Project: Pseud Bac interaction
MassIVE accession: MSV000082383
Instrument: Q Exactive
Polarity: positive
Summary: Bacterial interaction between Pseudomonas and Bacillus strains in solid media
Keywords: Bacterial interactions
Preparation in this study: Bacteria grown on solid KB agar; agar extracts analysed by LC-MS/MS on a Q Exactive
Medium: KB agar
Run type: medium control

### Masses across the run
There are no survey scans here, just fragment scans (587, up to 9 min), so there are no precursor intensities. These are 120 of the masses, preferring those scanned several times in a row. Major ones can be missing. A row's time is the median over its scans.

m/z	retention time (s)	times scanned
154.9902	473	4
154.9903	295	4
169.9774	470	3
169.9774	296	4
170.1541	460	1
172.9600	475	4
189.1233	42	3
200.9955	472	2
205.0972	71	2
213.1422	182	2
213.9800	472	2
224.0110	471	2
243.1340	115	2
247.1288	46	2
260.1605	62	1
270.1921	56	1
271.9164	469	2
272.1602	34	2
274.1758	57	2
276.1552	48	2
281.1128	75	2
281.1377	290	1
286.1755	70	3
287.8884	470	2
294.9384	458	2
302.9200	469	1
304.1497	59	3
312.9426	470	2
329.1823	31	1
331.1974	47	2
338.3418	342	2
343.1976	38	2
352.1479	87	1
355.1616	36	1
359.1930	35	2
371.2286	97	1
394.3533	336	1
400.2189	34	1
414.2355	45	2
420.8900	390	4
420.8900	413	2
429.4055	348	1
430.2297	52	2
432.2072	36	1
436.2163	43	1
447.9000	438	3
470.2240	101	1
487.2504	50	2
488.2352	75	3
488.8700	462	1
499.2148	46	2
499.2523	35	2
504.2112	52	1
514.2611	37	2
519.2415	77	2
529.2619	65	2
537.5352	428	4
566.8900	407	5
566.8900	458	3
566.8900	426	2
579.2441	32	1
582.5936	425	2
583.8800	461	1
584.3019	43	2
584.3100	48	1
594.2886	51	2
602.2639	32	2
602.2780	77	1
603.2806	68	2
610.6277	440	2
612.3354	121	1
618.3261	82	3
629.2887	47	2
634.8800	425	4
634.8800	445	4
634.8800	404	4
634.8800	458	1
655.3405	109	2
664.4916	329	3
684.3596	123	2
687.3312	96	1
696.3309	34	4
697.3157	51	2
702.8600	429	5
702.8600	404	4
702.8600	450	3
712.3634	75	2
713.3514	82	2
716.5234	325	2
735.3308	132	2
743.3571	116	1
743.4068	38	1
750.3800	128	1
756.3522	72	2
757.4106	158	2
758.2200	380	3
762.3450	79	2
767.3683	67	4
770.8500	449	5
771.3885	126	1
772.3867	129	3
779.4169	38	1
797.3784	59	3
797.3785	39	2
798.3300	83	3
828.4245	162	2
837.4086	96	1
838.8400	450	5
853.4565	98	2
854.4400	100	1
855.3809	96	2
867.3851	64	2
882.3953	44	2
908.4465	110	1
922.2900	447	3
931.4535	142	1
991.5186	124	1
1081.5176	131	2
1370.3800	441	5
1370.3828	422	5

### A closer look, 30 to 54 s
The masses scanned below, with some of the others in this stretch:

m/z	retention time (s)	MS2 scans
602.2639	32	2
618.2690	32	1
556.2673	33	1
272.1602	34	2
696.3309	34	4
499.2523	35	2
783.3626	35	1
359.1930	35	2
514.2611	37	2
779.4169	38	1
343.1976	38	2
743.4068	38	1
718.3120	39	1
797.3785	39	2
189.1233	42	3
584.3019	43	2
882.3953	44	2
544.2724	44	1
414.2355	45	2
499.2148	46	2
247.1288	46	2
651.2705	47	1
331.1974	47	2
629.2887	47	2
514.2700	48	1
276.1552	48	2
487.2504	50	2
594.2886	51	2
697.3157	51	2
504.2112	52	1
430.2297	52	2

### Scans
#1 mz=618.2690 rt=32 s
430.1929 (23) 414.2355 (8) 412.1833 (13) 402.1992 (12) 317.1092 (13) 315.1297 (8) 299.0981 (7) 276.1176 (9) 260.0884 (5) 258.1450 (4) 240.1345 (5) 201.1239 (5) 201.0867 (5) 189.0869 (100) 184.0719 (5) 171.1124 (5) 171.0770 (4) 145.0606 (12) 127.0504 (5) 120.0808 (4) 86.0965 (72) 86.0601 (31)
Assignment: Tentative formulas, best first: C29H41N5O8P+, score 0.10. Fragments with one fitting formula: 171.1124 C8H15N2O2+, 145.0606 C5H9N2O3+, 86.0965 C5H12N+, 86.0601 C4H8NO+.

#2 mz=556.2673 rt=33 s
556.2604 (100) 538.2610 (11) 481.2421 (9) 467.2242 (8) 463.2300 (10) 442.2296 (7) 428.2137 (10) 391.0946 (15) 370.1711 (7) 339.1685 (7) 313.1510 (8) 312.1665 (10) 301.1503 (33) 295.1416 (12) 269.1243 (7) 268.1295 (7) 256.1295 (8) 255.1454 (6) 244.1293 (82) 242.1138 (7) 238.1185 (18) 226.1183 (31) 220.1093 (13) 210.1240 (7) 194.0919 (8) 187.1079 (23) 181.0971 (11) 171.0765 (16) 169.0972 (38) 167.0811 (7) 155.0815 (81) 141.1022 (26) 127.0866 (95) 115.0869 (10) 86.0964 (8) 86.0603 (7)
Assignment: Fragments with one fitting formula: 171.0765 C7H11N2O3+, 169.0972 C8H13N2O2+, 167.0811 C8H11N2O2+, 155.0815 C7H11N2O2+, 141.1022 C7H13N2O+, 127.0866 C6H11N2O+, 115.0869 C5H11N2O+, 86.0964 C5H12N+, 86.0603 C4H8NO+.

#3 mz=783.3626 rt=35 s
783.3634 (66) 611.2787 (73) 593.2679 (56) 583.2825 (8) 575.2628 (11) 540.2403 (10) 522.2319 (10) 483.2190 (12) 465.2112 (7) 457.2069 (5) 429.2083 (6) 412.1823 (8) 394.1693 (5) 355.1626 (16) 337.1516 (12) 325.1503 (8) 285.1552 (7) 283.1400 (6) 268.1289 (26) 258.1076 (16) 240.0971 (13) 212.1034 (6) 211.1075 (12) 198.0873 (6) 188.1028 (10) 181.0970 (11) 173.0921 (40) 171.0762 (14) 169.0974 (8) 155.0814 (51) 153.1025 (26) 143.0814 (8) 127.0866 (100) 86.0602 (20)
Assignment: Fragments with one fitting formula: 173.0921 C7H13N2O3+, 171.0762 C7H11N2O3+, 169.0974 C8H13N2O2+, 155.0814 C7H11N2O2+, 153.1025 C8H13N2O+, 143.0814 C6H11N2O2+, 127.0866 C6H11N2O+, 86.0602 C4H8NO+.

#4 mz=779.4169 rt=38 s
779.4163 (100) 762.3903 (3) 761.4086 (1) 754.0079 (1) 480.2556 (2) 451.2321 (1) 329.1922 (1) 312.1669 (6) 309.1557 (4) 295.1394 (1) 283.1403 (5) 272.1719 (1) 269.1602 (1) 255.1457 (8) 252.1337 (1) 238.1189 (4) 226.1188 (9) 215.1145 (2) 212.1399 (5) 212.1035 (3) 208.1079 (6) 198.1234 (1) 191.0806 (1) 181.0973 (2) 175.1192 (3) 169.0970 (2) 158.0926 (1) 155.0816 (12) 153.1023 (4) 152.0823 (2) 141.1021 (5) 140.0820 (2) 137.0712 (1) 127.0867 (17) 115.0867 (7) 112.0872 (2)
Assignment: Tentative composition C33H55N12O10+. Estimated probability 0.50.
Peaks:
- m/z 779.4163 precursor
- m/z 762.3903 C33H52N11O10+
- m/z 329.1922 C12H29N2O8+
- m/z 312.1669 C13H22N5O4+
- m/z 309.1557 C14H21N4O4+
- m/z 283.1403 C12H19N4O4+
- m/z 272.1719 C11H22N5O3+
- m/z 255.1457 C11H19N4O3+
- m/z 252.1337 C12H18N3O3+
- m/z 238.1189 C11H16N3O3+
- m/z 226.1188 C10H16N3O3+
- m/z 215.1145 C8H15N4O3+
- m/z 212.1399 C10H18N3O2+
- m/z 212.1035 C9H14N3O3+
- m/z 208.1079 C10H14N3O2+
- m/z 198.1234 C9H16N3O2+
- m/z 181.0973 C9H13N2O2+
- m/z 175.1192 C6H15N4O2+
- m/z 169.0970 C8H13N2O2+
- m/z 158.0926 C6H12N3O2+
- m/z 155.0816 C7H11N2O2+
- m/z 153.1023 C8H13N2O+
- m/z 152.0823 C7H10N3O+
- m/z 141.1021 C7H13N2O+
- m/z 140.0820 C6H10N3O+
- m/z 137.0712 C7H9N2O+
- m/z 127.0867 C6H11N2O+
- m/z 115.0867 C5H11N2O+
- m/z 112.0872 C5H10N3+
Chance of each structure for C33H54N12O10 [M+H]+:
- CC(NC(=O)C1CCCN1C(=O)CN)C(=O)NCC(=O)N1CCCC1C(=O)NC(C)C(=O)NCC(=O)N1CCCC1C(=O)NC(CCCN=C(N)N)C(=O)O (in silico) 0.10
- something else 0.90

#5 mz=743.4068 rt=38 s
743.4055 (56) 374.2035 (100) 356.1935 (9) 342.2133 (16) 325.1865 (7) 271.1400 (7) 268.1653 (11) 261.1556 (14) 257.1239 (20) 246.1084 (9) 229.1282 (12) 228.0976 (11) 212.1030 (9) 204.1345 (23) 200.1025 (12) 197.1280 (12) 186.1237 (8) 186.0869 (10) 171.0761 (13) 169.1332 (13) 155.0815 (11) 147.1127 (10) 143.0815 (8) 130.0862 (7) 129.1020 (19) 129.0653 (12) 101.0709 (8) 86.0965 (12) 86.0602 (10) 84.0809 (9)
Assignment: Fragments with one fitting formula: 171.0761 C7H11N2O3+, 169.1332 C9H17N2O+, 155.0815 C7H11N2O2+, 147.1127 C6H15N2O2+, 143.0815 C6H11N2O2+, 130.0862 C6H12NO2+, 129.1020 C6H13N2O+, 101.0709 C4H9N2O+, 86.0965 C5H12N+, 86.0602 C4H8NO+, 84.0809 C5H10N+.

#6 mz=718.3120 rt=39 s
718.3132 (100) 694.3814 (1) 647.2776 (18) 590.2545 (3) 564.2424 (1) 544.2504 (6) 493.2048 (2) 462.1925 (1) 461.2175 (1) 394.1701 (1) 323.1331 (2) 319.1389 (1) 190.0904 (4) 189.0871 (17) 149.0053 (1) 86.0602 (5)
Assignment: Tentative composition C29H45N9NaO11+. Another ion of the same compound would help confirm this. Estimated probability 0.73.
Peaks:
- m/z 718.3132 precursor
- m/z 189.0871 C7H13N2O4+
- m/z 86.0602 C4H8NO+

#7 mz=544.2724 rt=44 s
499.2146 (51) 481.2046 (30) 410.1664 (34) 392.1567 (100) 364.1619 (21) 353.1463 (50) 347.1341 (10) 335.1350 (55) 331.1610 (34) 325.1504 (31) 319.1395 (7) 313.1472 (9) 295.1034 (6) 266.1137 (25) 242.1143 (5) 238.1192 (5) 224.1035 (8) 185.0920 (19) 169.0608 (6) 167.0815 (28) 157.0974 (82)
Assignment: Precursor loses C2H7N to 499.2146. Fragments with one fitting formula: 169.0608 C7H9N2O3+, 167.0815 C8H11N2O2+, 157.0974 C7H13N2O2+.

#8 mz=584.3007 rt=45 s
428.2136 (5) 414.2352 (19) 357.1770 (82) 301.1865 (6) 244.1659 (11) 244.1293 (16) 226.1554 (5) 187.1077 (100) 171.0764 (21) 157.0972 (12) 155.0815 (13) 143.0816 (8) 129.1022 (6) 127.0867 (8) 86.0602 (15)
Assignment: Fragments with one fitting formula: 171.0764 C7H11N2O3+, 157.0972 C7H13N2O2+, 155.0815 C7H11N2O2+, 143.0816 C6H11N2O2+, 129.1022 C6H13N2O+, 127.0867 C6H11N2O+, 86.0602 C4H8NO+.

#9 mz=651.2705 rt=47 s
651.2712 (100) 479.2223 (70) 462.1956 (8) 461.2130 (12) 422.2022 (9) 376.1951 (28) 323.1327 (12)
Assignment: Ion C25H40N8NaO11+, likely [M+Na]+ of C25H40N8O11; structure open. Estimated probability 0.82.
Peaks:
- m/z 651.2712 precursor
- m/z 323.1327 C12H20N4NaO5+

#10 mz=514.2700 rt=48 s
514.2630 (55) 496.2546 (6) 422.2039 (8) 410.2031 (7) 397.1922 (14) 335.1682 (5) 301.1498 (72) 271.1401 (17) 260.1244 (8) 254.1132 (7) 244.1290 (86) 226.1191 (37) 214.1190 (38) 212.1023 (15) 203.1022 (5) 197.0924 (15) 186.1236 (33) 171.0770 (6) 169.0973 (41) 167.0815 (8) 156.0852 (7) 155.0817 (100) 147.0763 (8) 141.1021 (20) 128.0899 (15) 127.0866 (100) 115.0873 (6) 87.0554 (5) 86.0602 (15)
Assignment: [M+H]+ of C22H36N6O8; a weak lead is CC(C)C(NC(=O)C1CCCN1C(=O)CN)C(=O)NCC(=O)N1CCCC1C(=O)NC(CO)C(=O)O or something close to it. The selected precursor is its M+1 isotope peak. Estimated probability 0.53.

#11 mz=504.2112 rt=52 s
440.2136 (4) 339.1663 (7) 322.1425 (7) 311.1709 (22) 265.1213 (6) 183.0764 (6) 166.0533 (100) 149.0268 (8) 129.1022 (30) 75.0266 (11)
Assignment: Ion C20H34N5O8S+, likely [M+H]+ of C20H33N5O8S; structure open. Estimated probability 0.74.
Peaks:
- m/z 440.2136 C19H30N5O7+
- m/z 339.1663 C15H23N4O5+
- m/z 265.1213 C10H21N2O4S+
- m/z 183.0764 C8H11N2O3+
- m/z 166.0533 C5H12NO3S+
- m/z 149.0268 C5H9O3S+
- m/z 129.1022 C6H13N2O+
- m/z 75.0266 C3H7S+
Chance of each structure for C20H33N5O8S [M+H]+:
- CC(NC(=O)C1CCC(=O)N1)C(=O)NCC(=O)NC(C(=O)NC(CCS(C)=O)C(=O)O)C(C)C (in silico) 0.20
- something else 0.80

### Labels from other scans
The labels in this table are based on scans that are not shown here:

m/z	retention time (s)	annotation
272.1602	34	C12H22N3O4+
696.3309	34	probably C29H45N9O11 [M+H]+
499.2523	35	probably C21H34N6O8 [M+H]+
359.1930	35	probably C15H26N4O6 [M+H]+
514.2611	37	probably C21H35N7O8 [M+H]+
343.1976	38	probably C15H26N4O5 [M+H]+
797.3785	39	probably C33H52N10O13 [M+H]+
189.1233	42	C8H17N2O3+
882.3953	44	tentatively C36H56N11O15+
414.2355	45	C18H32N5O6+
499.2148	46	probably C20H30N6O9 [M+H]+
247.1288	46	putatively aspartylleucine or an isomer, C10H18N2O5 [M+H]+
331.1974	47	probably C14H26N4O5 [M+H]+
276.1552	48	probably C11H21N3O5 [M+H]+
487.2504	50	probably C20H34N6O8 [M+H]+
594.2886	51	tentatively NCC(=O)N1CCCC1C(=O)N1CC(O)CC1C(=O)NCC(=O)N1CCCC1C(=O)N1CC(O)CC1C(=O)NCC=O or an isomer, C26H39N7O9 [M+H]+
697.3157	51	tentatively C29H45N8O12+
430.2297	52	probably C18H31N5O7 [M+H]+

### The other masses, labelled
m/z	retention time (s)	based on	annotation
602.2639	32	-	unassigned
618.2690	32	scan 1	unassigned
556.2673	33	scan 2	unassigned
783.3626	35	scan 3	unassigned
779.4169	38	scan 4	tentatively C33H55N12O10+
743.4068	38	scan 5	unassigned
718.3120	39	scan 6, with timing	probably [M+Na]+ of the molecule that gives 696.3309 (C29H45N9O11)
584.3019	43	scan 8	unassigned
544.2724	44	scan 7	unassigned
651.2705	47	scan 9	probably C25H40N8O11 [M+Na]+
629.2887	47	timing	probably [M+H]+ of the molecule that gives 651.2705 (C25H40N8O11)
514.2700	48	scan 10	perhaps an isotope peak of C22H37N6O8+
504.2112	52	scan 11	probably C20H33N5O8S [M+H]+

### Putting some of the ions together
- At 34 s, 2 masses probably come from one molecule, C29H45N9O11: 696.3309 [M+H]+ and 718.3120 [M+Na]+.
- At 47 s, 2 masses probably come from one molecule, C25H40N8O11: 651.2705 [M+Na]+ and 629.2887 [M+H]+.